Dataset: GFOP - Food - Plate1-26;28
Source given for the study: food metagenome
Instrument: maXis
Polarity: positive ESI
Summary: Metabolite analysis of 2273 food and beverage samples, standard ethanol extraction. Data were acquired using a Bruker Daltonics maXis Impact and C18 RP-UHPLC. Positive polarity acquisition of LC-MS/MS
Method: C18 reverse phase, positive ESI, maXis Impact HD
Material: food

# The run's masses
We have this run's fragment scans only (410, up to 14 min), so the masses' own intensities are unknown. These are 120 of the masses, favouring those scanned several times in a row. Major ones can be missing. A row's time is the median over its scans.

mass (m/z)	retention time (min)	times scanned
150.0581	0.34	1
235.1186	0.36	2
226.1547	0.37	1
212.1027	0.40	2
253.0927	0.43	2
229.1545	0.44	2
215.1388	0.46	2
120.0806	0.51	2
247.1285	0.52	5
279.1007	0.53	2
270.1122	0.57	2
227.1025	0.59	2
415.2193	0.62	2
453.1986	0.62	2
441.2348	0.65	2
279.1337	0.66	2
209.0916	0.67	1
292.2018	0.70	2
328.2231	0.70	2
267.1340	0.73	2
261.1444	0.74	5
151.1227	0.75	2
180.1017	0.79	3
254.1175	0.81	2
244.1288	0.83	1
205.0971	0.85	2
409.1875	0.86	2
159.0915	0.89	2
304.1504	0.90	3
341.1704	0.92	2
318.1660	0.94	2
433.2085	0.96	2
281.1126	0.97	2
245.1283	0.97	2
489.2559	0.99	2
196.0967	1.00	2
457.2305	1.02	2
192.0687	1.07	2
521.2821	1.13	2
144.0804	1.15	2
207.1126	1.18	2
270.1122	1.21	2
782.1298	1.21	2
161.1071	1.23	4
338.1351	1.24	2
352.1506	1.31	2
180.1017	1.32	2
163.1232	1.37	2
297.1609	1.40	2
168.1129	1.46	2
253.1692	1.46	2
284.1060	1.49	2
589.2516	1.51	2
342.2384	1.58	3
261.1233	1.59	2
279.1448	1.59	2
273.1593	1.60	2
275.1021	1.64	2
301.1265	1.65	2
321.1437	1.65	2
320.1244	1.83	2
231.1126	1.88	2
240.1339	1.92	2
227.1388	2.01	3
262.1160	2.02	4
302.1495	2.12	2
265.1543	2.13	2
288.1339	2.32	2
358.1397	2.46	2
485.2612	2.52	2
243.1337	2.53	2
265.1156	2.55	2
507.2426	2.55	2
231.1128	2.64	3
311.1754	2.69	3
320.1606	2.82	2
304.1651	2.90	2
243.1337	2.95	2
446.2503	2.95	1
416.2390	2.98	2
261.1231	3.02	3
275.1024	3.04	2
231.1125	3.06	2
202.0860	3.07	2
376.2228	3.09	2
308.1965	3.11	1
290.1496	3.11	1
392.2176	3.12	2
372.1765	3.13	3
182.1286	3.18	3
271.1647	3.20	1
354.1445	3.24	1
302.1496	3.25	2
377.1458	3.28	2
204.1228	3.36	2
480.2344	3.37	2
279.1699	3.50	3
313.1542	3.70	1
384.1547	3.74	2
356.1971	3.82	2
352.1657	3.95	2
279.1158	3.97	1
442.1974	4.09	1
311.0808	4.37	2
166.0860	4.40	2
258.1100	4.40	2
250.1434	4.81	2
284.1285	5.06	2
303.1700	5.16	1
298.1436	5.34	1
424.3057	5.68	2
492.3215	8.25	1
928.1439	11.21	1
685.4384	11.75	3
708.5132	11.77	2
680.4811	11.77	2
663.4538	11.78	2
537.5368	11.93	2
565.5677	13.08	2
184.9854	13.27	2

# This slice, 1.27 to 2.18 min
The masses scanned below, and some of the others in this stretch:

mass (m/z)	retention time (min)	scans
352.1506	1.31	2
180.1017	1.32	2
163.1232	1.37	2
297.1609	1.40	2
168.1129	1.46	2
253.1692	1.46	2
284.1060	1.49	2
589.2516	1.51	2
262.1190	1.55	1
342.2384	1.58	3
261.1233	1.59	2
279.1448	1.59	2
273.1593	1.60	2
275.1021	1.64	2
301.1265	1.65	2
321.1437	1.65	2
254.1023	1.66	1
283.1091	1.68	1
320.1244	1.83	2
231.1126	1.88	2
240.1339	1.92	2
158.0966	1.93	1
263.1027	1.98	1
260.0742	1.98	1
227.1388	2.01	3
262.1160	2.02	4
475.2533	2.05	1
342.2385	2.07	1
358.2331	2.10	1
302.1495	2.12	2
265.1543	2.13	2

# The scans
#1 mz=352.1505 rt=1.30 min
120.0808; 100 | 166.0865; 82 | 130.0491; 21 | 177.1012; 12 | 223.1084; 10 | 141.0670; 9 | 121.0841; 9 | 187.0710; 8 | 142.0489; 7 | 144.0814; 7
Tentatively Glu-Gly-Phe, NC(CCC(=O)O)C(=O)NCC(=O)NC(Cc1ccccc1)C(=O)O or a related isomer (C16H21N3O6, [M+H]+). Estimated probability 0.52.
Peak assignments: m/z 120.0808 C8H10N+ | m/z 130.0491 C5H8NO3+ | m/z 142.0489 C6H8NO3+ | m/z 144.0814 C10H10N+ | m/z 166.0865 C9H12NO2+ | m/z 187.0710 C7H11N2O4+ | m/z 223.1084 C11H15N2O3+
Possible structures for C16H21N3O6 [M+H]+ (probability): Glu-Gly-Phe, NC(CCC(=O)O)C(=O)NCC(=O)NC(Cc1ccccc1)C(=O)O (0.22) | NC(CCC(=O)NCC(=O)NC(Cc1ccccc1)C(=O)O)C(=O)O (in silico) (0.06) | something else (0.72)

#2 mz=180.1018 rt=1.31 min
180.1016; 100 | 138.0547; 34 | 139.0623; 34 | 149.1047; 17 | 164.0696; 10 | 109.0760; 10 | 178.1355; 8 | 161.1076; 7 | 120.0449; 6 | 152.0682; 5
Ion C10H14NO2+, likely [M+H]+ of C10H13NO2; structure open. Estimated probability 0.75.
Peak assignments: m/z 120.0449 C7H6NO+ | m/z 138.0547 C7H8NO2+ | m/z 139.0623 C7H9NO2+• | m/z 164.0696 C9H10NO2+ | m/z 180.1016 precursor

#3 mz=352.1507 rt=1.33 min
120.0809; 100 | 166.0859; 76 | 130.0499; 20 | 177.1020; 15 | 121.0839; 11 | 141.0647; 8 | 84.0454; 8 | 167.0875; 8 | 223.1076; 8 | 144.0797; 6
Tentatively Glu-Gly-Phe, NC(CCC(=O)O)C(=O)NCC(=O)NC(Cc1ccccc1)C(=O)O or a related isomer (C16H21N3O6, [M+H]+). Estimated probability 0.52.
Peak assignments: m/z 120.0809 C8H10N+ | m/z 130.0499 C5H8NO3+ | m/z 166.0859 C9H12NO2+ | m/z 177.1020 C10H13N2O+ | m/z 223.1076 C11H15N2O3+
Possible structures for C16H21N3O6 [M+H]+ (probability): Glu-Gly-Phe, NC(CCC(=O)O)C(=O)NCC(=O)NC(Cc1ccccc1)C(=O)O (0.22) | NC(CCC(=O)NCC(=O)NC(Cc1ccccc1)C(=O)O)C(=O)O (in silico) (0.06) | something else (0.72)

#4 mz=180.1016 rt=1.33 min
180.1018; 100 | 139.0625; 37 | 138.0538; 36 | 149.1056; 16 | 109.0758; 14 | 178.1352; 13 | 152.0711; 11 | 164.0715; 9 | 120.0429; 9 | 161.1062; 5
The ion is C10H14NO2+. This scan alone may not settle the call.

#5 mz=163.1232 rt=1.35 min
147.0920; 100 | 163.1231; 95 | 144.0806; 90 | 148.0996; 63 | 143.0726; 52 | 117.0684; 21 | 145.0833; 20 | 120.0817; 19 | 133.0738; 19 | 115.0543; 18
Tentative composition C10H15N2+.

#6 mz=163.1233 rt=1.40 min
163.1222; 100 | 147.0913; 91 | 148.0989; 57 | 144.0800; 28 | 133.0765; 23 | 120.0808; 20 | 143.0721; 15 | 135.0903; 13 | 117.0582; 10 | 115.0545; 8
Tentative composition C10H15N2+. Estimated probability 0.70.
Peak assignments: m/z 117.0582 C8H7N+• | m/z 120.0808 C8H10N+ | m/z 133.0765 C8H9N2+ | m/z 147.0913 C9H11N2+ | m/z 148.0989 C9H12N2+• | m/z 163.1222 precursor

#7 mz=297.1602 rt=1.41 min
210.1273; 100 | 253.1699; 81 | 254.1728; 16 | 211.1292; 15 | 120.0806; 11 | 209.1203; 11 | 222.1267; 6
Formula candidates: C18H21N2O2+, score 0.59. If right, neutral C18H20N2O2, [M+H]+. If C18H21N2O2+: peaks explained: 253.1699 C17H21N2+, 222.1267 C16H16N+, 210.1273 C15H16N+, 120.0806 C8H10N+. Losses from the precursor: CO2 to 253.1699.

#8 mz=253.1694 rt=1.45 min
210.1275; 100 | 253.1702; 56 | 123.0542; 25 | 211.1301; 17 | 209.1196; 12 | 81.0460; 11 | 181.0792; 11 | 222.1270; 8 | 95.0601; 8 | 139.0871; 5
Formula candidates: C17H21N2+, score 0.97. If right, neutral C17H20N2, [M+H]+. If C17H21N2+: assigned ions: 222.1270 C16H16N+, 210.1275 C15H16N+, 95.0601 C5H7N2+.

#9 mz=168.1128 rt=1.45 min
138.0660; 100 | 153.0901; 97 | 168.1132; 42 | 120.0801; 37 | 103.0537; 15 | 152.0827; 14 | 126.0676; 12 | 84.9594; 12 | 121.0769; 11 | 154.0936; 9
Ion C8H14N3O+, likely [M+H]+ of C8H13N3O; structure open. Estimated probability 0.98.
Peak assignments: m/z 121.0769 C7H9N2+ | m/z 138.0660 C6H8N3O+ | m/z 152.0827 C7H10N3O+ | m/z 153.0901 C7H11N3O+• | m/z 168.1132 precursor

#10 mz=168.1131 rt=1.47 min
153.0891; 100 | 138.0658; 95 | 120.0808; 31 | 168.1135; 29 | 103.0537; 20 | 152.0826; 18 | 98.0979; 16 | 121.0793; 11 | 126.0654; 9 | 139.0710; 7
Ion C8H14N3O+, likely [M+H]+ of C8H13N3O; structure open. Estimated probability 0.98.
Peak assignments: m/z 126.0654 C5H8N3O+ | m/z 138.0658 C6H8N3O+ | m/z 152.0826 C7H10N3O+ | m/z 153.0891 C7H11N3O+• | m/z 168.1135 precursor

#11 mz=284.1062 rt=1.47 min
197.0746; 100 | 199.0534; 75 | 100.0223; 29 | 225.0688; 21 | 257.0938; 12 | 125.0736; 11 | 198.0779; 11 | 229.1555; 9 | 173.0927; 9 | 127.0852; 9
Formula candidates: C12H18N3O3S+, score 0.48.

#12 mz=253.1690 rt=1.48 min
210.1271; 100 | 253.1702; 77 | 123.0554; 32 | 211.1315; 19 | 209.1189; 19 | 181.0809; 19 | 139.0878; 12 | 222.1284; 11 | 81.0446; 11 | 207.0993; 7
Small ions: 81.0446 C4H5N2+.

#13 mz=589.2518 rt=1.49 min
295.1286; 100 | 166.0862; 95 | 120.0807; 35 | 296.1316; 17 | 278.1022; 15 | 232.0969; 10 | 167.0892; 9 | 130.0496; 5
The ion is C28H37N4O10+. Estimated probability 1.00. Class: Carboxylic acids and derivatives.
Peak assignments: m/z 120.0807 C8H10N+ | m/z 130.0496 C5H8NO3+ | m/z 166.0862 C9H12NO2+ | m/z 232.0969 C13H14NO3+ | m/z 278.1022 C14H16NO5+ | m/z 295.1286 C14H19N2O5+

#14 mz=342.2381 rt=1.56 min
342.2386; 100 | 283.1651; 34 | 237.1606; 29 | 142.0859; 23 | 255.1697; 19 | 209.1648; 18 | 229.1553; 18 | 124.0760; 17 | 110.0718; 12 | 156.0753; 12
Formula candidates: C17H32N3O4+, score 0.39. Losses from the precursor: C3H9N to 283.1651. Small ions: 142.0859 C7H12NO2+, 124.0760 C7H10NO+.

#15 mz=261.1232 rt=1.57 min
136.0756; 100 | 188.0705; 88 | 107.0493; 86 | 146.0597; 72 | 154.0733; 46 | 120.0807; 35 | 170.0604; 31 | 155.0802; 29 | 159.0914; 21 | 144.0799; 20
cyclo(tyrosyl-prolyl), O=C1NC(Cc2ccc(O)cc2)C(=O)N2CCCC12 or a close isomer (C14H16N2O3, [M+H]+). Estimated probability 0.97. Class: Carboxylic acids and derivatives.
Peak assignments: m/z 107.0493 C7H7O+ | m/z 120.0807 C8H10N+ | m/z 136.0756 C8H10NO+ | m/z 144.0799 C10H10N+ | m/z 146.0597 C9H8NO+ | m/z 154.0733 C7H10N2O2+• | m/z 159.0914 C10H11N2+ | m/z 170.0604 C11H8NO+ | m/z 188.0705 C11H10NO2+

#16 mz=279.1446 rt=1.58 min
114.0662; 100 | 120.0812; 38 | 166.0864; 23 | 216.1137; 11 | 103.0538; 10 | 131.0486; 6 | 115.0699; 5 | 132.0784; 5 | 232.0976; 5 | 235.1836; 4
Tentatively CN(CC(=O)NC(Cc1ccccc1)C(=O)O)C(=N)N or a related isomer (C13H18N4O3, [M+H]+). Estimated probability 0.64.
Peak assignments: m/z 103.0538 C8H7+ | m/z 114.0662 C4H8N3O+ | m/z 120.0812 C8H10N+ | m/z 131.0486 C9H7O+ | m/z 166.0864 C9H12NO2+ | m/z 216.1137 C12H14N3O+

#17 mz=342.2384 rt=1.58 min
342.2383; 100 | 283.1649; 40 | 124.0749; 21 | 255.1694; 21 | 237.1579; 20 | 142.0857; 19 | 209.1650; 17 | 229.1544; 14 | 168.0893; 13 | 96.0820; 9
Losses from the precursor: C3H9N to 283.1649.

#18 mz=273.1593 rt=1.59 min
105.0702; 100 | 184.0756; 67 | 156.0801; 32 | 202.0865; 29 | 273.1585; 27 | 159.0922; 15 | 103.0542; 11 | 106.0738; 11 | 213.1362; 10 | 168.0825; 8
Small ions: 159.0922 C10H11N2+, 105.0702 C8H9+, 103.0542 C8H7+.

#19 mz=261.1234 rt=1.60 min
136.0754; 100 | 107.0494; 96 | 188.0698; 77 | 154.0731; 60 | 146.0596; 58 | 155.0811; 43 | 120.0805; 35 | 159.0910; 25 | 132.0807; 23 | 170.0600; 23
Likely cyclo(tyrosyl-prolyl), O=C1NC(Cc2ccc(O)cc2)C(=O)N2CCCC12 or a close isomer (C14H16N2O3, [M+H]+). Estimated probability 0.75. Class: Carboxylic acids and derivatives.
Peak assignments: m/z 107.0494 C7H7O+ | m/z 120.0805 C8H10N+ | m/z 132.0807 C9H10N+ | m/z 136.0754 C8H10NO+ | m/z 146.0596 C9H8NO+ | m/z 154.0731 C7H10N2O2+• | m/z 155.0811 C7H11N2O2+ | m/z 159.0910 C10H11N2+ | m/z 170.0600 C11H8NO+ | m/z 188.0698 C11H10NO2+

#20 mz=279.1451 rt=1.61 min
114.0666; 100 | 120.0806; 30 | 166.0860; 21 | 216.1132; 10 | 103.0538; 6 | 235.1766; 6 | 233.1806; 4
Tentatively CN(CC(=O)NC(Cc1ccccc1)C(=O)O)C(=N)N or a related isomer (C13H18N4O3, [M+H]+). Estimated probability 0.65.
Peak assignments: m/z 103.0538 C8H7+ | m/z 114.0666 C4H8N3O+ | m/z 120.0806 C8H10N+ | m/z 166.0860 C9H12NO2+ | m/z 216.1132 C12H14N3O+

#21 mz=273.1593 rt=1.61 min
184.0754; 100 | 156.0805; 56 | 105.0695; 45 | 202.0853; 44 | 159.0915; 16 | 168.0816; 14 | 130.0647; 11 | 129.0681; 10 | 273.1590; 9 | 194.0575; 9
Formula candidates: C16H21N2O2+, score 0.72. If right, neutral C16H20N2O2, [M+H]+. If C16H21N2O2+: fragments: 202.0853 C12H12NO2+, 184.0754 C12H10NO+, 168.0816 C12H10N+, 159.0915 C10H11N2+, 156.0805 C11H10N+, 130.0647 C9H8N+, 105.0695 C8H9+.

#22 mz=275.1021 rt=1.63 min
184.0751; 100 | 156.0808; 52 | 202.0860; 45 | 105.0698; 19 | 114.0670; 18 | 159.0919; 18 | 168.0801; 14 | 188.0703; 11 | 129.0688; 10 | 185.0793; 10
Ion C14H15N2O4+; neutral C14H14N2O4, RDBE 9; structure open.
Peak assignments: m/z 105.0698 C8H9+ | m/z 156.0808 C11H10N+ | m/z 159.0919 C10H11N2+ | m/z 168.0801 C12H10N+ | m/z 184.0751 C12H10NO+ | m/z 188.0703 C11H10NO2+ | m/z 202.0860 C12H12NO2+

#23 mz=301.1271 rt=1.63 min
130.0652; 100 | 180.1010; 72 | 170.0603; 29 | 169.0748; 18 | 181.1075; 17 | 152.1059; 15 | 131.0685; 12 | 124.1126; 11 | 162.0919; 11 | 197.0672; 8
Comes out with scan 16, and together they fit one molecule, C13H18N4O3, as [M+H]+ there and [M+Na]+ here. Tentatively CN(CC(=O)NC(Cc1ccccc1)C(=O)O)C(=N)N or a related isomer (C13H18N4O3, [M+Na]+). This ion alone may not settle the call. Estimated probability 0.65.
Peak assignments: m/z 124.1126 C8H14N+ | m/z 130.0652 C9H8N+ | m/z 152.1059 C7H12N4+• | m/z 162.0919 C10H12NO+ | m/z 170.0603 C11H8NO+ | m/z 180.1010 C10H14NO2+ | m/z 197.0672 C7H9N4O3+

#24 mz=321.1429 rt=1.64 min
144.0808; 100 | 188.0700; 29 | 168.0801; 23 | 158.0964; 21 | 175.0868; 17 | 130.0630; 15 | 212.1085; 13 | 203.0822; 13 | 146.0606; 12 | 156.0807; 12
Ion C16H21N2O5+, likely [M+H]+ of C16H20N2O5; structure open. Estimated probability 0.85.
Peak assignments: m/z 144.0808 C10H10N+ | m/z 146.0606 C9H8NO+ | m/z 156.0807 C11H10N+ | m/z 158.0964 C11H12N+ | m/z 168.0801 C12H10N+ | m/z 175.0868 C10H11N2O+ | m/z 188.0700 C11H10NO2+ | m/z 203.0822 C11H11N2O2+
Possible structures for C16H20N2O5 [M+H]+ (probability): O=C(O)C1Cc2c([nH]c3ccccc23)C(CC(O)C(O)CO)N1 (in silico) (0.19) | something else (0.81)

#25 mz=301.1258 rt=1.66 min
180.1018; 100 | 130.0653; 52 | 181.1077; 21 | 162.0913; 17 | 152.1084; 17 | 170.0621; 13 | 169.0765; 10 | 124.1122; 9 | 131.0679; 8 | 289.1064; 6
Appears at about the same time as scan 16, and together they fit one molecule, C13H18N4O3, as [M+H]+ there and [M+Na]+ here. That would make the ion C13H18N4NaO3+.
Peak assignments: m/z 124.1122 C8H14N+ | m/z 130.0653 C9H8N+ | m/z 162.0913 C10H12NO+ | m/z 169.0765 C11H9N2+ | m/z 180.1018 C10H14NO2+

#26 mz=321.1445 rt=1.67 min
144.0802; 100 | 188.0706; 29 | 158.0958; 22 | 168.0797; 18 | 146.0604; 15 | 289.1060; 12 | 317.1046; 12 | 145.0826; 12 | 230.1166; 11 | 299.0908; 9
Ion C16H21N2O5+, likely [M+H]+ of C16H20N2O5; structure open. Estimated probability 0.85.
Peak assignments: m/z 144.0802 C10H10N+ | m/z 146.0604 C9H8NO+ | m/z 158.0958 C11H12N+ | m/z 188.0706 C11H10NO2+ | m/z 230.1166 C14H16NO2+
Possible structures for C16H20N2O5 [M+H]+ (probability): O=C(O)C1Cc2c([nH]c3ccccc23)C(CC(O)C(O)CO)N1 (in silico) (0.19) | something else (0.81)

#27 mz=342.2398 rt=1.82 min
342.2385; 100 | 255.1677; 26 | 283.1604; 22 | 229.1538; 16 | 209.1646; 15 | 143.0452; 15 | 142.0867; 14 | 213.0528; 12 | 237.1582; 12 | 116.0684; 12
Small ions: 143.0452 C5H7N2O3+, 142.0867 C7H12NO2+.

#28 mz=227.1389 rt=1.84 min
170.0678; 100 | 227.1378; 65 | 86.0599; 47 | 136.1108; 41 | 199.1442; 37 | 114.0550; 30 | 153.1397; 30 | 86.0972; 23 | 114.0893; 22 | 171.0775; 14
Likely cyclo(L-Leu-L-4-Hyp), CC(C)CC1NC(=O)C2CC(O)CN2C1=O or a close isomer (C11H18N2O3, [M+H]+). This scan alone may not settle the call. Estimated probability 0.72.
Peak assignments: m/z 86.0599 C4H8NO+ | m/z 86.0972 C5H12N+ | m/z 114.0550 C5H8NO2+ | m/z 170.0678 C7H10N2O3+• | m/z 199.1442 C10H19N2O2+ | m/z 227.1378 precursor
Possible structures for C11H18N2O3 [M+H]+ (probability): cyclo(L-Leu-L-4-Hyp), CC(C)CC1NC(=O)C2CC(O)CN2C1=O (0.44) | CCC(C)C1NC(=O)C2CC(O)CN2C1=O (0.04) | CC(C)CC1NC(=O)C2C(O)CCN2C1=O (0.04) | something else (0.48)

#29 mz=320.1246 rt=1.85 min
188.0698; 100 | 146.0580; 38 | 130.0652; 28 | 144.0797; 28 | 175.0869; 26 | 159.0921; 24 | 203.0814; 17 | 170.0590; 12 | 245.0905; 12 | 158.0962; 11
Tentatively aspartyltryptophan, NC(CC(=O)O)C(=O)NC(Cc1c[nH]c2ccccc12)C(=O)O or a related isomer (C15H17N3O5, [M+H]+). Estimated probability 0.58.
Peak assignments: m/z 130.0652 C9H8N+ | m/z 158.0962 C11H12N+ | m/z 159.0921 C10H11N2+ | m/z 170.0590 C11H8NO+ | m/z 175.0869 C10H11N2O+ | m/z 188.0698 C11H10NO2+ | m/z 203.0814 C11H11N2O2+

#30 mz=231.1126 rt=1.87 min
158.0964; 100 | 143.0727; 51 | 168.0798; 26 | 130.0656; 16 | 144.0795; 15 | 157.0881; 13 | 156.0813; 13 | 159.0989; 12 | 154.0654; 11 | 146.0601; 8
[M+H]+ of Tetrahydroharman-3-carboxylic acid (C13H14N2O2); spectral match. CC1NC(C(=O)O)Cc2c1[nH]c1ccccc21.
Peak assignments: m/z 130.0656 C9H8N+ indolylmethyl (quinolinium) | m/z 143.0727 C10H9N+• | m/z 146.0601 C9H8NO+ | m/z 154.0654 C11H8N+ | m/z 156.0813 C11H10N+ | m/z 157.0881 C11H11N+• | m/z 158.0964 C11H12N+ | m/z 168.0798 C12H10N+

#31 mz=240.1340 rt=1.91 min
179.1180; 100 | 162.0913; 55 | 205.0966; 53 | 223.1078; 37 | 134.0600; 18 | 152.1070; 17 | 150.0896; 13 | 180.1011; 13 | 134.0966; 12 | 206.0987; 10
The ion is C11H18N3O3+. Estimated probability 0.96.
Peak assignments: m/z 134.0600 C8H8NO+ | m/z 134.0966 C9H12N+ | m/z 152.1070 C9H14NO+ | m/z 162.0913 C10H12NO+ | m/z 179.1180 C10H15N2O+ | m/z 180.1011 C10H14NO2+ | m/z 205.0966 C11H13N2O2+ | m/z 223.1078 C11H15N2O3+

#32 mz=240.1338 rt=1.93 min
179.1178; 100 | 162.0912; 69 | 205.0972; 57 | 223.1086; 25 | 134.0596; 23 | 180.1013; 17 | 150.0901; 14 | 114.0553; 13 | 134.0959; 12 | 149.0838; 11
The ion is C11H18N3O3+. Estimated probability 0.96.
Peak assignments: m/z 114.0553 C5H8NO2+ | m/z 134.0596 C8H8NO+ | m/z 134.0959 C9H12N+ | m/z 149.0838 C9H11NO+• | m/z 162.0912 C10H12NO+ | m/z 179.1178 C10H15N2O+ | m/z 180.1013 C10H14NO2+ | m/z 205.0972 C11H13N2O2+ | m/z 223.1086 C11H15N2O3+

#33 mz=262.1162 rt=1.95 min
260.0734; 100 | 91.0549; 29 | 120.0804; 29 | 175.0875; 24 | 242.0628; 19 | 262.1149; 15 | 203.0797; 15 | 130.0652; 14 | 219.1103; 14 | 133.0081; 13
Losses from the precursor: HNCO to 219.1103. Small ions: 120.0804 C8H10N+, 91.0549 C7H7+. Often a marker: 120.0804 (phenylalanine immonium), 91.0549 (benzyl or tropylium); isomers are possible.

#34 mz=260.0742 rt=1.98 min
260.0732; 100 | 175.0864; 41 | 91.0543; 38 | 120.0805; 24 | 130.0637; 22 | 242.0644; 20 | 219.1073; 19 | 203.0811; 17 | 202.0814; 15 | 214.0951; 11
Losses from the precursor: H2O to 242.0644. Small ions: 120.0805 C8H10N+, 91.0543 C7H7+. Often a marker: 120.0805 (phenylalanine immonium), 91.0543 (benzyl or tropylium); isomers are possible.

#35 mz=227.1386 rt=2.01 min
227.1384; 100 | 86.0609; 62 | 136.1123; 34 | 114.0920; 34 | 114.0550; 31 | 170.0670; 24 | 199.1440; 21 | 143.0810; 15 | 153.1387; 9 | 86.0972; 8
Likely cyclo(L-Leu-L-4-Hyp), CC(C)CC1NC(=O)C2CC(O)CN2C1=O or a close isomer (C11H18N2O3, [M+H]+). Estimated probability 0.74.
Peak assignments: m/z 86.0609 C4H8NO+ | m/z 86.0972 C5H12N+ | m/z 114.0550 C5H8NO2+ | m/z 114.0920 C6H12NO+ | m/z 136.1123 C9H14N+ | m/z 143.0810 C6H11N2O2+ | m/z 153.1387 C9H17N2+ | m/z 199.1440 C10H19N2O2+ | m/z 227.1384 precursor
Possible structures for C11H18N2O3 [M+H]+ (probability): cyclo(L-Leu-L-4-Hyp), CC(C)CC1NC(=O)C2CC(O)CN2C1=O (0.46) | CCC(C)C1NC(=O)C2CC(O)CN2C1=O (0.04) | CC(C)CC1NC(=O)C2C(O)CCN2C1=O (0.04) | something else (0.46)

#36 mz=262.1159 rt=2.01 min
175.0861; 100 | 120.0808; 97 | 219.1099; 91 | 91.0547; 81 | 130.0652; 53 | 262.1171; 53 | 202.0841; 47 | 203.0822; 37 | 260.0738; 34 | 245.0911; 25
Formula candidates: C11H17N3NaO3+, score 0.23. Losses from the precursor: HNCO to 219.1099. Small ions: 120.0808 C8H10N+, 91.0547 C7H7+. Often a marker: 120.0808 (phenylalanine immonium), 91.0547 (benzyl or tropylium); isomers are possible.

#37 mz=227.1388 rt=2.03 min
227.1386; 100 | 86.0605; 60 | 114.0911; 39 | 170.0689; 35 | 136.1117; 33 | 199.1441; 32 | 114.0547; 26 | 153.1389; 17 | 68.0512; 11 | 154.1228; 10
[M+H]+ of C11H18N2O3. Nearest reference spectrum cyclo(L-Leu-L-4-Hyp), CC(C)CC1NC(=O)C2CC(O)CN2C1=O; the fit is partial, so an isomer is as likely.
Peak assignments: m/z 86.0605 C4H8NO+ | m/z 114.0547 C5H8NO2+ | m/z 114.0911 C6H12NO+ | m/z 136.1117 C9H14N+ | m/z 153.1389 C9H17N2+ | m/z 154.1228 C9H16NO+ | m/z 170.0689 C7H10N2O3+• | m/z 199.1441 C10H19N2O2+ | m/z 227.1386 precursor

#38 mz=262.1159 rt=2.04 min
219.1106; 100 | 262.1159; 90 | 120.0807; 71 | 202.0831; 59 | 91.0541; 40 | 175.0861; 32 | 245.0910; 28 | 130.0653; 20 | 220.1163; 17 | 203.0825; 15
Formula candidates: C11H17N3NaO3+, score 0.26. Losses from the precursor: HNCO to 219.1106. Small ions: 120.0807 C8H10N+, 91.0541 C7H7+. Often a marker: 120.0807 (phenylalanine immonium), 91.0541 (benzyl or tropylium); isomers are possible.

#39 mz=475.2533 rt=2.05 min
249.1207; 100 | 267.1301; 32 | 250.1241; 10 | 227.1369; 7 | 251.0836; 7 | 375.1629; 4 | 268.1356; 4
This mass peaks at the same time as that of scan 28, and together they fit one molecule, C11H18N2O3, as [M+H]+ there and [2M+Na]+ here. So this ion is probably C22H36N4NaO6+.
Peak assignments: m/z 227.1369 C9H20N2NaO3+ | m/z 249.1207 C11H18N2NaO3+ | m/z 267.1301 C8H19N4O6+ | m/z 375.1629 C16H24N4NaO5+

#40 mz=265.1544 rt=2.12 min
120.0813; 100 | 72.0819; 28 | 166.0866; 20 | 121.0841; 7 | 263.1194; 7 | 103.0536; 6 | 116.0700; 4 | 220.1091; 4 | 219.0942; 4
Putatively Valylphenylalanine (C14H20N2O3, [M+H]+): CC(C)C(N)C(O)=NC(Cc1ccccc1)C(=O)O.
Peak assignments: m/z 103.0536 C8H7+ | m/z 120.0813 C8H10N+ phenylalanine immonium | m/z 166.0866 C9H12NO2+

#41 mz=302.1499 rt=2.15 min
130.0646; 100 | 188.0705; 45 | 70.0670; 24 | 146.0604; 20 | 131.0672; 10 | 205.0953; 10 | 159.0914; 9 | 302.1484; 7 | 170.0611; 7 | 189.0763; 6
Tentative composition C16H20N3O3+. Estimated probability 0.70.
Peak assignments: m/z 130.0646 C9H8N+ | m/z 146.0604 C9H8NO+ | m/z 159.0914 C10H11N2+ | m/z 188.0705 C11H10NO2+ | m/z 302.1484 precursor
Possible structures for C16H19N3O3 [M+H]+ (probability): prolyltryptophan, O=C(O)C(Cc1c[nH]c2ccccc12)NC(=O)C1CCCN1 (0.28) | trp-pro, NC(Cc1c[nH]c2ccccc12)C(=O)N1CCCC1C(=O)O (0.03) | something else (0.69)

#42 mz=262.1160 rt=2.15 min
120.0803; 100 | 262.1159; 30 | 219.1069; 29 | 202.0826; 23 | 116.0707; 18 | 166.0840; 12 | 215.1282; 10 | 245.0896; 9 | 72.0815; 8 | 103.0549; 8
Formula candidates: C11H17N3NaO3+, score 0.15. Small ions: 120.0803 C8H10N+, 116.0707 C5H10NO2+. Often a marker: 120.0803 (phenylalanine immonium); isomers are possible.

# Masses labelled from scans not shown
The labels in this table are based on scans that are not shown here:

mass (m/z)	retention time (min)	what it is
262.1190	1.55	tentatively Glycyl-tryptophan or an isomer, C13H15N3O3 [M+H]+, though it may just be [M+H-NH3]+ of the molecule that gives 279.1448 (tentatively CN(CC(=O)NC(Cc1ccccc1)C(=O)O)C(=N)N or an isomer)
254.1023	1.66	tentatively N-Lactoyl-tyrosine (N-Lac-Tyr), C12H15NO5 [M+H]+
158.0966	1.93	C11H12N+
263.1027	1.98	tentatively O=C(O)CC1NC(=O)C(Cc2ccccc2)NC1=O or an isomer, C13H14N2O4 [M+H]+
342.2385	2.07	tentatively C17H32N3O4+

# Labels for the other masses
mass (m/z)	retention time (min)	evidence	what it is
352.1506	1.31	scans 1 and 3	tentatively Glu-Gly-Phe or an isomer, C16H21N3O6 [M+H]+
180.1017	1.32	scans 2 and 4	probably C10H13NO2 [M+H]+
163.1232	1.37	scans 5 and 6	tentatively C10H15N2+
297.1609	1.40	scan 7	unlabelled
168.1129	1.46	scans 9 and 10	probably C8H13N3O [M+H]+
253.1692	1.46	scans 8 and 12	unlabelled
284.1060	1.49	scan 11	unlabelled
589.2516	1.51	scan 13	C28H37N4O10+
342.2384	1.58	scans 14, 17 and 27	unlabelled
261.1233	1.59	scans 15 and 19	cyclo(tyrosyl-prolyl) or an isomer, C14H16N2O3 [M+H]+
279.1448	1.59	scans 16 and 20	tentatively CN(CC(=O)NC(Cc1ccccc1)C(=O)O)C(=N)N or an isomer, C13H18N4O3 [M+H]+
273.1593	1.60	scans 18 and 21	unlabelled
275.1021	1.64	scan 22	C14H15N2O4+
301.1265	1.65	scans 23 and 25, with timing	probably [M+Na]+ of the molecule that gives 279.1448 (tentatively CN(CC(=O)NC(Cc1ccccc1)C(=O)O)C(=N)N or an isomer)
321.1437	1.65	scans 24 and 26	probably C16H20N2O5 [M+H]+
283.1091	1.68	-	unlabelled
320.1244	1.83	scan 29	tentatively aspartyltryptophan or an isomer, C15H17N3O5 [M+H]+
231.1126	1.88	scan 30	putatively Tetrahydroharman-3-carboxylic acid, C13H14N2O2 [M+H]+
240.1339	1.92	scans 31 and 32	C11H18N3O3+
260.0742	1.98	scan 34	unlabelled
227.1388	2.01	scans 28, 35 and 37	likely cyclo(L-Leu-L-4-Hyp) or an isomer, C11H18N2O3 [M+H]+
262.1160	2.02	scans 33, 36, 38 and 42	unlabelled
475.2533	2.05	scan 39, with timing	probably [2M+Na]+ of the molecule that gives 227.1388 (likely cyclo(L-Leu-L-4-Hyp) or an isomer)
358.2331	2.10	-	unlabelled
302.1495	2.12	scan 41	tentatively C16H20N3O3+
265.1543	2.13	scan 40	putatively Valylphenylalanine, C14H20N2O3 [M+H]+

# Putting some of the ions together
- At 1.59 min, 2 masses probably come from one molecule, tentatively CN(CC(=O)NC(Cc1ccccc1)C(=O)O)C(=N)N or an isomer (C13H18N4O3): 279.1448 [M+H]+ and 301.1265 [M+Na]+.
- At 2.01 min, 2 masses probably come from one molecule, likely cyclo(L-Leu-L-4-Hyp) or an isomer (C11H18N2O3): 227.1388 [M+H]+ and 475.2533 [2M+Na]+.